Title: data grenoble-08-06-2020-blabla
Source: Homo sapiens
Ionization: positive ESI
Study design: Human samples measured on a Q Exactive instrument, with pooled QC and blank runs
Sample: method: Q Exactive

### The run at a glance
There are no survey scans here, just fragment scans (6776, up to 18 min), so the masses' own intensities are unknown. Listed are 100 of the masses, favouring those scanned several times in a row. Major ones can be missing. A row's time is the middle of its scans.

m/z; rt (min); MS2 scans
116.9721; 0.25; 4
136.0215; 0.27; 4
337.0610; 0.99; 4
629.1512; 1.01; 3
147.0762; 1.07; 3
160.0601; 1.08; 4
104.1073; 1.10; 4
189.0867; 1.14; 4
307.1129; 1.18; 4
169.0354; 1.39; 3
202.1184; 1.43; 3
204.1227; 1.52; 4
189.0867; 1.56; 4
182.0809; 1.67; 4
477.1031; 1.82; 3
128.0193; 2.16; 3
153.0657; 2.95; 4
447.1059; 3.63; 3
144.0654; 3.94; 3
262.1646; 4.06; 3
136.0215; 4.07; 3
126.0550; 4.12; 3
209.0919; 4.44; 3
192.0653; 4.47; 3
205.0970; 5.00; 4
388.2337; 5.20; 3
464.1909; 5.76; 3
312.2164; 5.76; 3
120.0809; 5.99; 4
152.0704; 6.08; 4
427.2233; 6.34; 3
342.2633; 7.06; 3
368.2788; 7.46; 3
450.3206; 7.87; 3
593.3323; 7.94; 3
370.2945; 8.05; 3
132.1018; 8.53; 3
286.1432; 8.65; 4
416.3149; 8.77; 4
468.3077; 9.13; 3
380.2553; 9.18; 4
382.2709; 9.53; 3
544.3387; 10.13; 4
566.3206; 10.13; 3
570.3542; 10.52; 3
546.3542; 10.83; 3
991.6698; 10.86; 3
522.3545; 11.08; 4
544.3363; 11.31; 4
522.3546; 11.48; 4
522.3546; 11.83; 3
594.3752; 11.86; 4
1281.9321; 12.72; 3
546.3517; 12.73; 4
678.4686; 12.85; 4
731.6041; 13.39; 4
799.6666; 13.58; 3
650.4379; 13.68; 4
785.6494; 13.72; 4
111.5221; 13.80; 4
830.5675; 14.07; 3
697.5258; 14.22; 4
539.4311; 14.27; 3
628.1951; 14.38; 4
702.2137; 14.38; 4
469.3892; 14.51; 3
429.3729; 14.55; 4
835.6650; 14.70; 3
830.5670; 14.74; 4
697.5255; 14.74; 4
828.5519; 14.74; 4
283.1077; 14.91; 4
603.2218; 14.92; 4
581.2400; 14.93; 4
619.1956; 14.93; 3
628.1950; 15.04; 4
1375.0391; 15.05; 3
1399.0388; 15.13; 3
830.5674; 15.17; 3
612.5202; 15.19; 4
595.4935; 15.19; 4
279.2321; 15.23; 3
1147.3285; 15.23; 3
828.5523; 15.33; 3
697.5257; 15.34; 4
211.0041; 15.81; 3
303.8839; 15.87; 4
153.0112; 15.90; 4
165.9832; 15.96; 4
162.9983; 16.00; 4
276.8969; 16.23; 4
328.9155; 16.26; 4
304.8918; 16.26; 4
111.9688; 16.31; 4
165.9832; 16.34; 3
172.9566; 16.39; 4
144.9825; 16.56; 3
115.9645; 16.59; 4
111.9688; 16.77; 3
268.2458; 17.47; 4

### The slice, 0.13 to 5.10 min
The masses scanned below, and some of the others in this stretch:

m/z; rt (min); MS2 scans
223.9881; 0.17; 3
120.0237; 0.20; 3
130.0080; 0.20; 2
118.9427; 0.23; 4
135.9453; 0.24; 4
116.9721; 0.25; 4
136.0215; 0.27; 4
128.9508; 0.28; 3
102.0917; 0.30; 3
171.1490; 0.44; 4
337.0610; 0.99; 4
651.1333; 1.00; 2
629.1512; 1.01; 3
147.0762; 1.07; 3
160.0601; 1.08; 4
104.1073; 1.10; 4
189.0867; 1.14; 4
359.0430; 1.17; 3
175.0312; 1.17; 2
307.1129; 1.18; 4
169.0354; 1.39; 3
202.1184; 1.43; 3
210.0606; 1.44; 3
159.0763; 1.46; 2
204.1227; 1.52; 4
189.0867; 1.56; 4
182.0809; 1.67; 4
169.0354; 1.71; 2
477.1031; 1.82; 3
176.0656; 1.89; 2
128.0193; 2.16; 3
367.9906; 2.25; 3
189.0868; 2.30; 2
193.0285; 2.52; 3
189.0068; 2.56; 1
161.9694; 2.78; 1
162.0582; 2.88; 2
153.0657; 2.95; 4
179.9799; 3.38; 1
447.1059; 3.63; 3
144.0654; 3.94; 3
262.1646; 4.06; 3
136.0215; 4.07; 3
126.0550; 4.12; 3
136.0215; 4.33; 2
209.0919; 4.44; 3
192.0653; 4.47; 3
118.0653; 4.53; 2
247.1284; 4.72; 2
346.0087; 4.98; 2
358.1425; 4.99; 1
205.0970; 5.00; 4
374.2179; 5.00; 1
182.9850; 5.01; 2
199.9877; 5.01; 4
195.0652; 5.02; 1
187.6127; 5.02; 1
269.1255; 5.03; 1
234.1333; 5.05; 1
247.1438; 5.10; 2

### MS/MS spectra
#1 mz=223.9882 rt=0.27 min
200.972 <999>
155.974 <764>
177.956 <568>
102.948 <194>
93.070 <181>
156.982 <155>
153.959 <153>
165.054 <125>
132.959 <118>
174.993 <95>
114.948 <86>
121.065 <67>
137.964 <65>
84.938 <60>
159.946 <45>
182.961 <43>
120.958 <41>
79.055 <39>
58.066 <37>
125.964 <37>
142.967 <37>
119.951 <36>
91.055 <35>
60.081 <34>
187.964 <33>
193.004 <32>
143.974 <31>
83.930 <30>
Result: Likely inorganic or metal-containing ion. Confidence 0.80.

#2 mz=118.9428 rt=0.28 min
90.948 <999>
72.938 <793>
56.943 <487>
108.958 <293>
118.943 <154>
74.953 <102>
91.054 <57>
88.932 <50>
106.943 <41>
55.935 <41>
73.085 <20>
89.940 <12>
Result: Likely inorganic or metal-containing ion. Confidence 0.80.

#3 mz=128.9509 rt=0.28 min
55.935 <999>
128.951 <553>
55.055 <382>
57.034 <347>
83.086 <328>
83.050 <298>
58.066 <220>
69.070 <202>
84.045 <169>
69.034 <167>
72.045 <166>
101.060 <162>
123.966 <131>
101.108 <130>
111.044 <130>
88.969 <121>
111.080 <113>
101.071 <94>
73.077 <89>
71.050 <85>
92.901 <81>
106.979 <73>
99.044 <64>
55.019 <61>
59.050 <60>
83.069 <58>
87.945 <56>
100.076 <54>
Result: Unassigned.

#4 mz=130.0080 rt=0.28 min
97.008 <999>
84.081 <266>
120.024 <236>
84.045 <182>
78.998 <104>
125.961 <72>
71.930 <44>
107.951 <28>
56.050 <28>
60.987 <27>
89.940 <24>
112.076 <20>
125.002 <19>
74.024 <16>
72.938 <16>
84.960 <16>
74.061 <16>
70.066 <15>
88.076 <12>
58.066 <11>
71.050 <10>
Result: Probably not a sample metabolite as such: aluminium adduct ion, AlC3H5NO3+. Confidence 0.52.

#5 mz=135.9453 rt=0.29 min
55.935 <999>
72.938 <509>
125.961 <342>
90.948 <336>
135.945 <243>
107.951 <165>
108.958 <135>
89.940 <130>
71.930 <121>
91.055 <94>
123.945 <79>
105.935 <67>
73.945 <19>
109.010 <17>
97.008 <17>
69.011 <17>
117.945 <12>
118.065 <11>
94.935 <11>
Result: Likely inorganic or metal-containing ion. Confidence 0.80.

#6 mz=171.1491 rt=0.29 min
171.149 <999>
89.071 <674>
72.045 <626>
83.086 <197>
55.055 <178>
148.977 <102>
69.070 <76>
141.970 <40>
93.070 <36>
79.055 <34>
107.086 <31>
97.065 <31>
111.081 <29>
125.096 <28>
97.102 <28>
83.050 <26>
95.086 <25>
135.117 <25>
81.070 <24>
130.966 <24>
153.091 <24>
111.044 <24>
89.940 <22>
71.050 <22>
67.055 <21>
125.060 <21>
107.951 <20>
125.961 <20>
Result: Fragments: 89.071 C3H9N2O+, 72.045 C3H6NO+. C9H19N2O+; most likely C9H18N2O as [M+H]+. No structure assigned. Confidence 0.89.
Candidates for C9H18N2O [M+H]+, with the chance of each:
3-Cyclohexyl-1,1-dimethylurea, CN(C)C(=O)NC1CCCCC1: 0.48
something else: 0.52

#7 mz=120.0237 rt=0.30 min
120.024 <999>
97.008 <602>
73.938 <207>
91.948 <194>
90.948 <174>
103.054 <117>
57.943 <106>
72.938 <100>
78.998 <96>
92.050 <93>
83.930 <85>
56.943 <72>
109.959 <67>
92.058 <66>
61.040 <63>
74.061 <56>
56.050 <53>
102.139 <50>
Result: Unassigned.

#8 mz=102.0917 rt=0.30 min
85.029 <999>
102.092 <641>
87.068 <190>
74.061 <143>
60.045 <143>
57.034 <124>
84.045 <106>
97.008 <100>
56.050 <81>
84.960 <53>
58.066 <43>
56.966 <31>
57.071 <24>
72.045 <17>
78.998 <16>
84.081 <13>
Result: Losses from the precursor: C2H4 to 74.061, C3H6 to 60.045, C2H7N to 57.034. Assigned product ions: 74.061 C3H8NO+, 60.045 C2H6NO+, 57.034 C3H5O+. Best ion formula, uncertain: C5H12NO+.

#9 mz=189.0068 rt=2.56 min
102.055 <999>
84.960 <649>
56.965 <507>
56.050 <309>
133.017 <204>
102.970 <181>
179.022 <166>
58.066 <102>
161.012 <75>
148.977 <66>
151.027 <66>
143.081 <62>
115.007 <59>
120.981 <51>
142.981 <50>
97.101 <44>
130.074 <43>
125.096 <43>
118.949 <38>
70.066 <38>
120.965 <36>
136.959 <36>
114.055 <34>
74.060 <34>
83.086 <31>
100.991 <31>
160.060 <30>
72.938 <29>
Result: Losses from the precursor: C5H8O4 to 56.965.

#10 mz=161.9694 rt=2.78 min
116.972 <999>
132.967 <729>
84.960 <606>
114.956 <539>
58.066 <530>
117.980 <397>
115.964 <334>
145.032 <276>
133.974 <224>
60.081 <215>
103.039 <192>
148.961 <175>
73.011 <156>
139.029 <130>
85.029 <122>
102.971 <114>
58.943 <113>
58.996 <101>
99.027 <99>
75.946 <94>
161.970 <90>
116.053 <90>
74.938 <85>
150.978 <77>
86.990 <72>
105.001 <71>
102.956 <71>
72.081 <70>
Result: Likely inorganic or metal-containing ion. Confidence 0.80.

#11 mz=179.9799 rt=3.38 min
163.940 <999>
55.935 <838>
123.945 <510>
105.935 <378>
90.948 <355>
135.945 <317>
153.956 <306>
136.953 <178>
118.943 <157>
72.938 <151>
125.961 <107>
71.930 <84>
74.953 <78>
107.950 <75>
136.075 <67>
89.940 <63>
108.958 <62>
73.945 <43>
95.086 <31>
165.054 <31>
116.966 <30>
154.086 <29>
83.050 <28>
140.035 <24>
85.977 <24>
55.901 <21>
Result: Likely inorganic or metal-containing ion. Confidence 0.65.

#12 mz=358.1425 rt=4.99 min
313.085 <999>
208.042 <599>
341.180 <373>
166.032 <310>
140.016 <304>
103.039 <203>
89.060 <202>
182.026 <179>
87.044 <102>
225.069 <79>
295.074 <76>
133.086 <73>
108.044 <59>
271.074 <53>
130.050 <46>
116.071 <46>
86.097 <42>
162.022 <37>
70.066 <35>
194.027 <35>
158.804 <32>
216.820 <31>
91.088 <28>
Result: C15H24N3O5S+; most likely C15H20N2O5S as [M+NH4]+. No structure assigned. Confidence 0.97. Class: Carboxylic acids and derivatives.

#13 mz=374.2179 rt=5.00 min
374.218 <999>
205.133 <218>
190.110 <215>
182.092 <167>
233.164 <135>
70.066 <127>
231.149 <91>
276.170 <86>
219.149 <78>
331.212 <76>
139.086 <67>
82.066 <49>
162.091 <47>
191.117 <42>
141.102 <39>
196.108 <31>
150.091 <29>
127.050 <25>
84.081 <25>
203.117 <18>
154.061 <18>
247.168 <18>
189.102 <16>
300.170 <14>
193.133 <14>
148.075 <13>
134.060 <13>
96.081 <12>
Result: Fragment formulas: 205.133 C12H17N2O+, 190.110 C9H12N5+. Tentatively COc1ccccc1N1CCN(CCCNc2cc(=O)[nH]c(=O)n2C)CC1 (C19H27N5O3, [M+H]+). Confidence 0.51.
Candidates for C19H27N5O3 [M+H]+, with the chance of each:
COc1ccccc1N1CCN(CCCNc2cc(=O)[nH]c(=O)n2C)CC1: 0.51
something else: 0.49

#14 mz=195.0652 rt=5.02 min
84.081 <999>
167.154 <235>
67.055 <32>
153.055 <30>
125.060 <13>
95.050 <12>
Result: Unknown.

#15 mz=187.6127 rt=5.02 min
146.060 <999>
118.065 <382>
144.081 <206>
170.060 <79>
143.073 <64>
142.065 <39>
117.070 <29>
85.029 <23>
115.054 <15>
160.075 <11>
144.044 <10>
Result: No confident match or formula.

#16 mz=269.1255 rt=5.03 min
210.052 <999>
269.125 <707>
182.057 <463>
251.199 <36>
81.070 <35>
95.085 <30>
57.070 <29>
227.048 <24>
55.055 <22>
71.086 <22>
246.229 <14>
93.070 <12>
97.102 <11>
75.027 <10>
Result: Losses from the precursor: C3H9N to 210.052. Likely Hypaphorine, C[N+](C)(C)C(Cc1c[nH]c2ccccc12)C(=O)O (C14H18N2O2, [M+Na]+). Confidence 0.80.
Candidates, with the chance of each:
Hypaphorine, C[N+](C)(C)C(Cc1c[nH]c2ccccc12)C(=O)O as [M+Na]+: 0.80
3-(1H-indol-3-yl)-2-(propylamino)propanoic acid, CCCNC(Cc1c[nH]c2ccccc12)C(=O)O as [M+Na]+: 0.07
something else: 0.13

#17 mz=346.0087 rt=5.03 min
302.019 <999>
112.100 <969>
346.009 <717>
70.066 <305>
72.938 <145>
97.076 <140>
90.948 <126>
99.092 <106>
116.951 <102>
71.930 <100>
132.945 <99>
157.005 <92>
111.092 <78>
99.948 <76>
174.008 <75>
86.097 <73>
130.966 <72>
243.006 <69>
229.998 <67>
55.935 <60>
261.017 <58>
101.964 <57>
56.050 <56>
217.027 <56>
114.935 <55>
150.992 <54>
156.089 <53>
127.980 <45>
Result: Probably not a sample metabolite as such: iron adduct ion, FeC10H14N2O8+. Confidence 0.67.

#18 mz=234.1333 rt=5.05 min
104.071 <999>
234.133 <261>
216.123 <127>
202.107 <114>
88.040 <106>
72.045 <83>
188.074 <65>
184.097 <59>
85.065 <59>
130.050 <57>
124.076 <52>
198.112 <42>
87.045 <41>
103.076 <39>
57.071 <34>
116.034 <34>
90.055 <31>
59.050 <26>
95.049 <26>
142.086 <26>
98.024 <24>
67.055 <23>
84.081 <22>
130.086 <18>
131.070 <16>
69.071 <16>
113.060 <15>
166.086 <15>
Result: Losses from the precursor: H2O to 216.123, CH4O to 202.107. Fragment formulas: 216.123 C10H18NO4+, 104.071 C4H10NO2+. Tentatively Methyl pantothenate, COC(=O)CCNC(=O)C(O)C(C)(C)CO (C10H19NO5, [M+H]+). Confidence 0.65. Class: Carboxylic acids and derivatives.
Candidates for C10H19NO5 [M+H]+, with the chance of each:
Methyl pantothenate, COC(=O)CCNC(=O)C(O)C(C)(C)CO: 0.65
something else: 0.35

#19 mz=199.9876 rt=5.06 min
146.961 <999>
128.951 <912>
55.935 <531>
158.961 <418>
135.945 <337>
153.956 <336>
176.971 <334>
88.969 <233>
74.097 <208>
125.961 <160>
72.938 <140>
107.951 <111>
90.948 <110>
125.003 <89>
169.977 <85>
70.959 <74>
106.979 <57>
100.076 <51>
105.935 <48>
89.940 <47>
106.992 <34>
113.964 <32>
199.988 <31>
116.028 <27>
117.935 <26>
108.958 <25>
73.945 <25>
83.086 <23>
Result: Likely inorganic or metal-containing ion. Confidence 0.80.

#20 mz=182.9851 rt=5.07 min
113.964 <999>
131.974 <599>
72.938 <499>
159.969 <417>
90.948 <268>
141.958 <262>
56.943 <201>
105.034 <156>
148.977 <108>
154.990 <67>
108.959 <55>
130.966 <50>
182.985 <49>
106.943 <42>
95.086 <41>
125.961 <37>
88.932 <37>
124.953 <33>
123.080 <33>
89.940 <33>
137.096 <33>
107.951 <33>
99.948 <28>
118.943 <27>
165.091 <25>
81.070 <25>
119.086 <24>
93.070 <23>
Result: Likely inorganic or metal-containing ion. Confidence 0.80.

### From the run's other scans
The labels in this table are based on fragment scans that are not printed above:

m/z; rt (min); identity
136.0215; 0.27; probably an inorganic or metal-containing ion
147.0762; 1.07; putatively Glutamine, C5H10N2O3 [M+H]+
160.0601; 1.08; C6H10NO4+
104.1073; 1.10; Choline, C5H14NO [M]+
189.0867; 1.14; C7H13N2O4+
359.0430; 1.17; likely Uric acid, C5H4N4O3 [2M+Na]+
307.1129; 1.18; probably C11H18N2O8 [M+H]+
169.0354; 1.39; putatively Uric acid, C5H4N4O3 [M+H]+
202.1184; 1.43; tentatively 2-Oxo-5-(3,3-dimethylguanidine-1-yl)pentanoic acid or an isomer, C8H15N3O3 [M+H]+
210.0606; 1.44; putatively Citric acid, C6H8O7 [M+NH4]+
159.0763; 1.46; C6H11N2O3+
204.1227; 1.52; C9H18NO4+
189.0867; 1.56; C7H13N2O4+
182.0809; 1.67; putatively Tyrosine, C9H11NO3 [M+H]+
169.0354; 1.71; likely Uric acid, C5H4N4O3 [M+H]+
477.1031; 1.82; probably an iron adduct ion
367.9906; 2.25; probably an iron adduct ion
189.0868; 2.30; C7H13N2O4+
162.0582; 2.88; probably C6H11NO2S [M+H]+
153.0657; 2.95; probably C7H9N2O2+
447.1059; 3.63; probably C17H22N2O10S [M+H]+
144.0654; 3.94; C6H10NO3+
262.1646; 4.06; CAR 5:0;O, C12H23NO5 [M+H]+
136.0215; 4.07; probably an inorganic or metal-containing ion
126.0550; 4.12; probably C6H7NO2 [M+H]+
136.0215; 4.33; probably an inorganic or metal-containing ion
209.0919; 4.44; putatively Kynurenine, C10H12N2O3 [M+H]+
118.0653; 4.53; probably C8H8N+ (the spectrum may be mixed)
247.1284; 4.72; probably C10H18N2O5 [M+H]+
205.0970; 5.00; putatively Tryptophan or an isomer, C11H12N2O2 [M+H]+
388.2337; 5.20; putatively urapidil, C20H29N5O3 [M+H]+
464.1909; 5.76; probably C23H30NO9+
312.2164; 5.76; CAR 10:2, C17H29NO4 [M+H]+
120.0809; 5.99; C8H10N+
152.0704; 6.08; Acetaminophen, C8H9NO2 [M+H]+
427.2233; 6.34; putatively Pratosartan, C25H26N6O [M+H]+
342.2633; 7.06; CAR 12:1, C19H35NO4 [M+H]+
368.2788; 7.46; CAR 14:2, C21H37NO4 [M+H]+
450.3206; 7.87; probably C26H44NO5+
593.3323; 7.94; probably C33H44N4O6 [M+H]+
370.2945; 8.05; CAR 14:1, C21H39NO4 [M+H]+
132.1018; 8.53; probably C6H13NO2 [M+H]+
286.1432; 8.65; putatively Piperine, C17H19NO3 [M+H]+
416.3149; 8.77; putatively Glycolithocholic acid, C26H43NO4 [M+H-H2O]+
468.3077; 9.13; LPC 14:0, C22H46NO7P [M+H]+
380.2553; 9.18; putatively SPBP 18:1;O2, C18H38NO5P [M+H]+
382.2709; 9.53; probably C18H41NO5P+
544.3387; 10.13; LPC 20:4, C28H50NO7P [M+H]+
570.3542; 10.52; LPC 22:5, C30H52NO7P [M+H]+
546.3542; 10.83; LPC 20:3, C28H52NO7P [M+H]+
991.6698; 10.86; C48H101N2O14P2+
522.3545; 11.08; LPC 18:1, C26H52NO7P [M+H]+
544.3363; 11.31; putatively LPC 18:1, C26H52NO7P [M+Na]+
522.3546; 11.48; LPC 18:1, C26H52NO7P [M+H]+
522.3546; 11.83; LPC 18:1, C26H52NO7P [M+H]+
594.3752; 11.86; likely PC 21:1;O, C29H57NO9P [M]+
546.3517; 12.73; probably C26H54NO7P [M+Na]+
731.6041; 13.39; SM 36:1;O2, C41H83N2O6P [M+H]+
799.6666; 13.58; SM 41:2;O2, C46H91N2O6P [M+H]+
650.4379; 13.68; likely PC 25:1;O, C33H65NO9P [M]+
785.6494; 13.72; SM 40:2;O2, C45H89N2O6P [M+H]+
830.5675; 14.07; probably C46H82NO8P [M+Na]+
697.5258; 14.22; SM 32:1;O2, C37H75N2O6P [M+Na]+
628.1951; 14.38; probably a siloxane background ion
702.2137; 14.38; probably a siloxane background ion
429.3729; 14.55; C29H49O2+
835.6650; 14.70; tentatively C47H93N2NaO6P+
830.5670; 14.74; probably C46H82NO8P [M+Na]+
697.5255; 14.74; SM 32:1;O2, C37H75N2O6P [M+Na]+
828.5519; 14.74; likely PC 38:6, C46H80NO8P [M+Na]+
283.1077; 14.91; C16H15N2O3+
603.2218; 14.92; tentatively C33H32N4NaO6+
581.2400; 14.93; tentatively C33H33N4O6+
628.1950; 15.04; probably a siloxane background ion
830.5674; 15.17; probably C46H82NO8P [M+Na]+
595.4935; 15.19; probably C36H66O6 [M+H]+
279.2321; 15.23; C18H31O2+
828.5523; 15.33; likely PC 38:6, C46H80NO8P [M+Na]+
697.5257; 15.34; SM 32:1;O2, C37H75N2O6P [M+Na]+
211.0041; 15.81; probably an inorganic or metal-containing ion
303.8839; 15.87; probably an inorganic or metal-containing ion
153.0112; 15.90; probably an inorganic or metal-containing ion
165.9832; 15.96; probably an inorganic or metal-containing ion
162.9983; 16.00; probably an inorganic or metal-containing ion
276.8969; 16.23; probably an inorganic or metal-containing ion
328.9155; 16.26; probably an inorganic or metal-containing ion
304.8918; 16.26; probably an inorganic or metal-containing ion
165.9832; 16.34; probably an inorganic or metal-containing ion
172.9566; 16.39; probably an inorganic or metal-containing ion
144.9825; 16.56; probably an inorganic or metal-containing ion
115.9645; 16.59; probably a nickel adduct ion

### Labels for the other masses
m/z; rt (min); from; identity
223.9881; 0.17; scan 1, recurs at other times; probably an inorganic or metal-containing ion (perhaps background, or a peak's tail)
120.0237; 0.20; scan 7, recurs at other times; no label (perhaps background, or a peak's tail)
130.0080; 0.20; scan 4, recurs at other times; probably an aluminium adduct ion (perhaps background, or a peak's tail)
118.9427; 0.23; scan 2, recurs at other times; probably an inorganic or metal-containing ion (perhaps background, or a peak's tail)
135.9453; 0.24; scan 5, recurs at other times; probably an inorganic or metal-containing ion (perhaps background, or a peak's tail)
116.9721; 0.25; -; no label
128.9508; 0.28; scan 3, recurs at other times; no label (perhaps background, or a peak's tail)
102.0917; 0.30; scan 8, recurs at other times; tentatively C5H12NO+ (perhaps background, or a peak's tail)
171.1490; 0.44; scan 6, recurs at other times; probably C9H18N2O [M+H]+ (perhaps background, or a peak's tail)
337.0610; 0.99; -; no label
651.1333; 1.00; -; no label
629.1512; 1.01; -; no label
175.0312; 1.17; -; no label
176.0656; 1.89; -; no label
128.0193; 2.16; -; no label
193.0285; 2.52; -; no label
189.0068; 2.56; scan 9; no label
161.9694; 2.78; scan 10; probably an inorganic or metal-containing ion
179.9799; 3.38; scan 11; probably an inorganic or metal-containing ion
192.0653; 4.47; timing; probably [M+H-NH3]+ of the molecule that gives 209.0919 (putatively Kynurenine)
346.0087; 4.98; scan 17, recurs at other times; probably an iron adduct ion (perhaps background, or a peak's tail)
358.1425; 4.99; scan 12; probably C15H20N2O5S [M+NH4]+
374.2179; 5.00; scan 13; tentatively COc1ccccc1N1CCN(CCCNc2cc(=O)[nH]c(=O)n2C)CC1, C19H27N5O3 [M+H]+
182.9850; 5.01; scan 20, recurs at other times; probably an inorganic or metal-containing ion (perhaps background, or a peak's tail)
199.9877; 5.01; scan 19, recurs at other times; probably an inorganic or metal-containing ion (perhaps background, or a peak's tail)
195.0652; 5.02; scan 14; no label
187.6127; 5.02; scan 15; no label
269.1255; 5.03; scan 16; likely Hypaphorine, C14H18N2O2 [M+Na]+
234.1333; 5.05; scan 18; tentatively Methyl pantothenate, C10H19NO5 [M+H]+
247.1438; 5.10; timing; probably [M+H]+ of the molecule that gives 269.1255 (likely Hypaphorine)
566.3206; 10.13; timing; probably [M+Na]+ of the molecule that gives 544.3387 (LPC 20:4)
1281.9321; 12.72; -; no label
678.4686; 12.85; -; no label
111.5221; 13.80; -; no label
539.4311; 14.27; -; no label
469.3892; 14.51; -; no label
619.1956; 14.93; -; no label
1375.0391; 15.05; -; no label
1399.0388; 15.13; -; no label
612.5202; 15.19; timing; probably [M+NH4]+ of the molecule that gives 595.4935 (C36H66O6)
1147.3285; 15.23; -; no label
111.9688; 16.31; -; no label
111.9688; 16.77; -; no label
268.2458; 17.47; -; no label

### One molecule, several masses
- At 4.44 min, 2 masses probably come from one molecule, putatively Kynurenine (C10H12N2O3): 209.0919 [M+H]+ and 192.0653 [M+H-NH3]+.
- At 5.03 min, 2 masses probably come from one molecule, likely Hypaphorine (C14H18N2O2): 269.1255 [M+Na]+ and 247.1438 [M+H]+.
- At 10.13 min, 2 masses probably come from one molecule, LPC 20:4 (C28H50NO7P): 544.3387 [M+H]+ and 566.3206 [M+Na]+.
- At 15.19 min, 2 masses probably come from one molecule, C36H66O6: 595.4935 [M+H]+ and 612.5202 [M+NH4]+.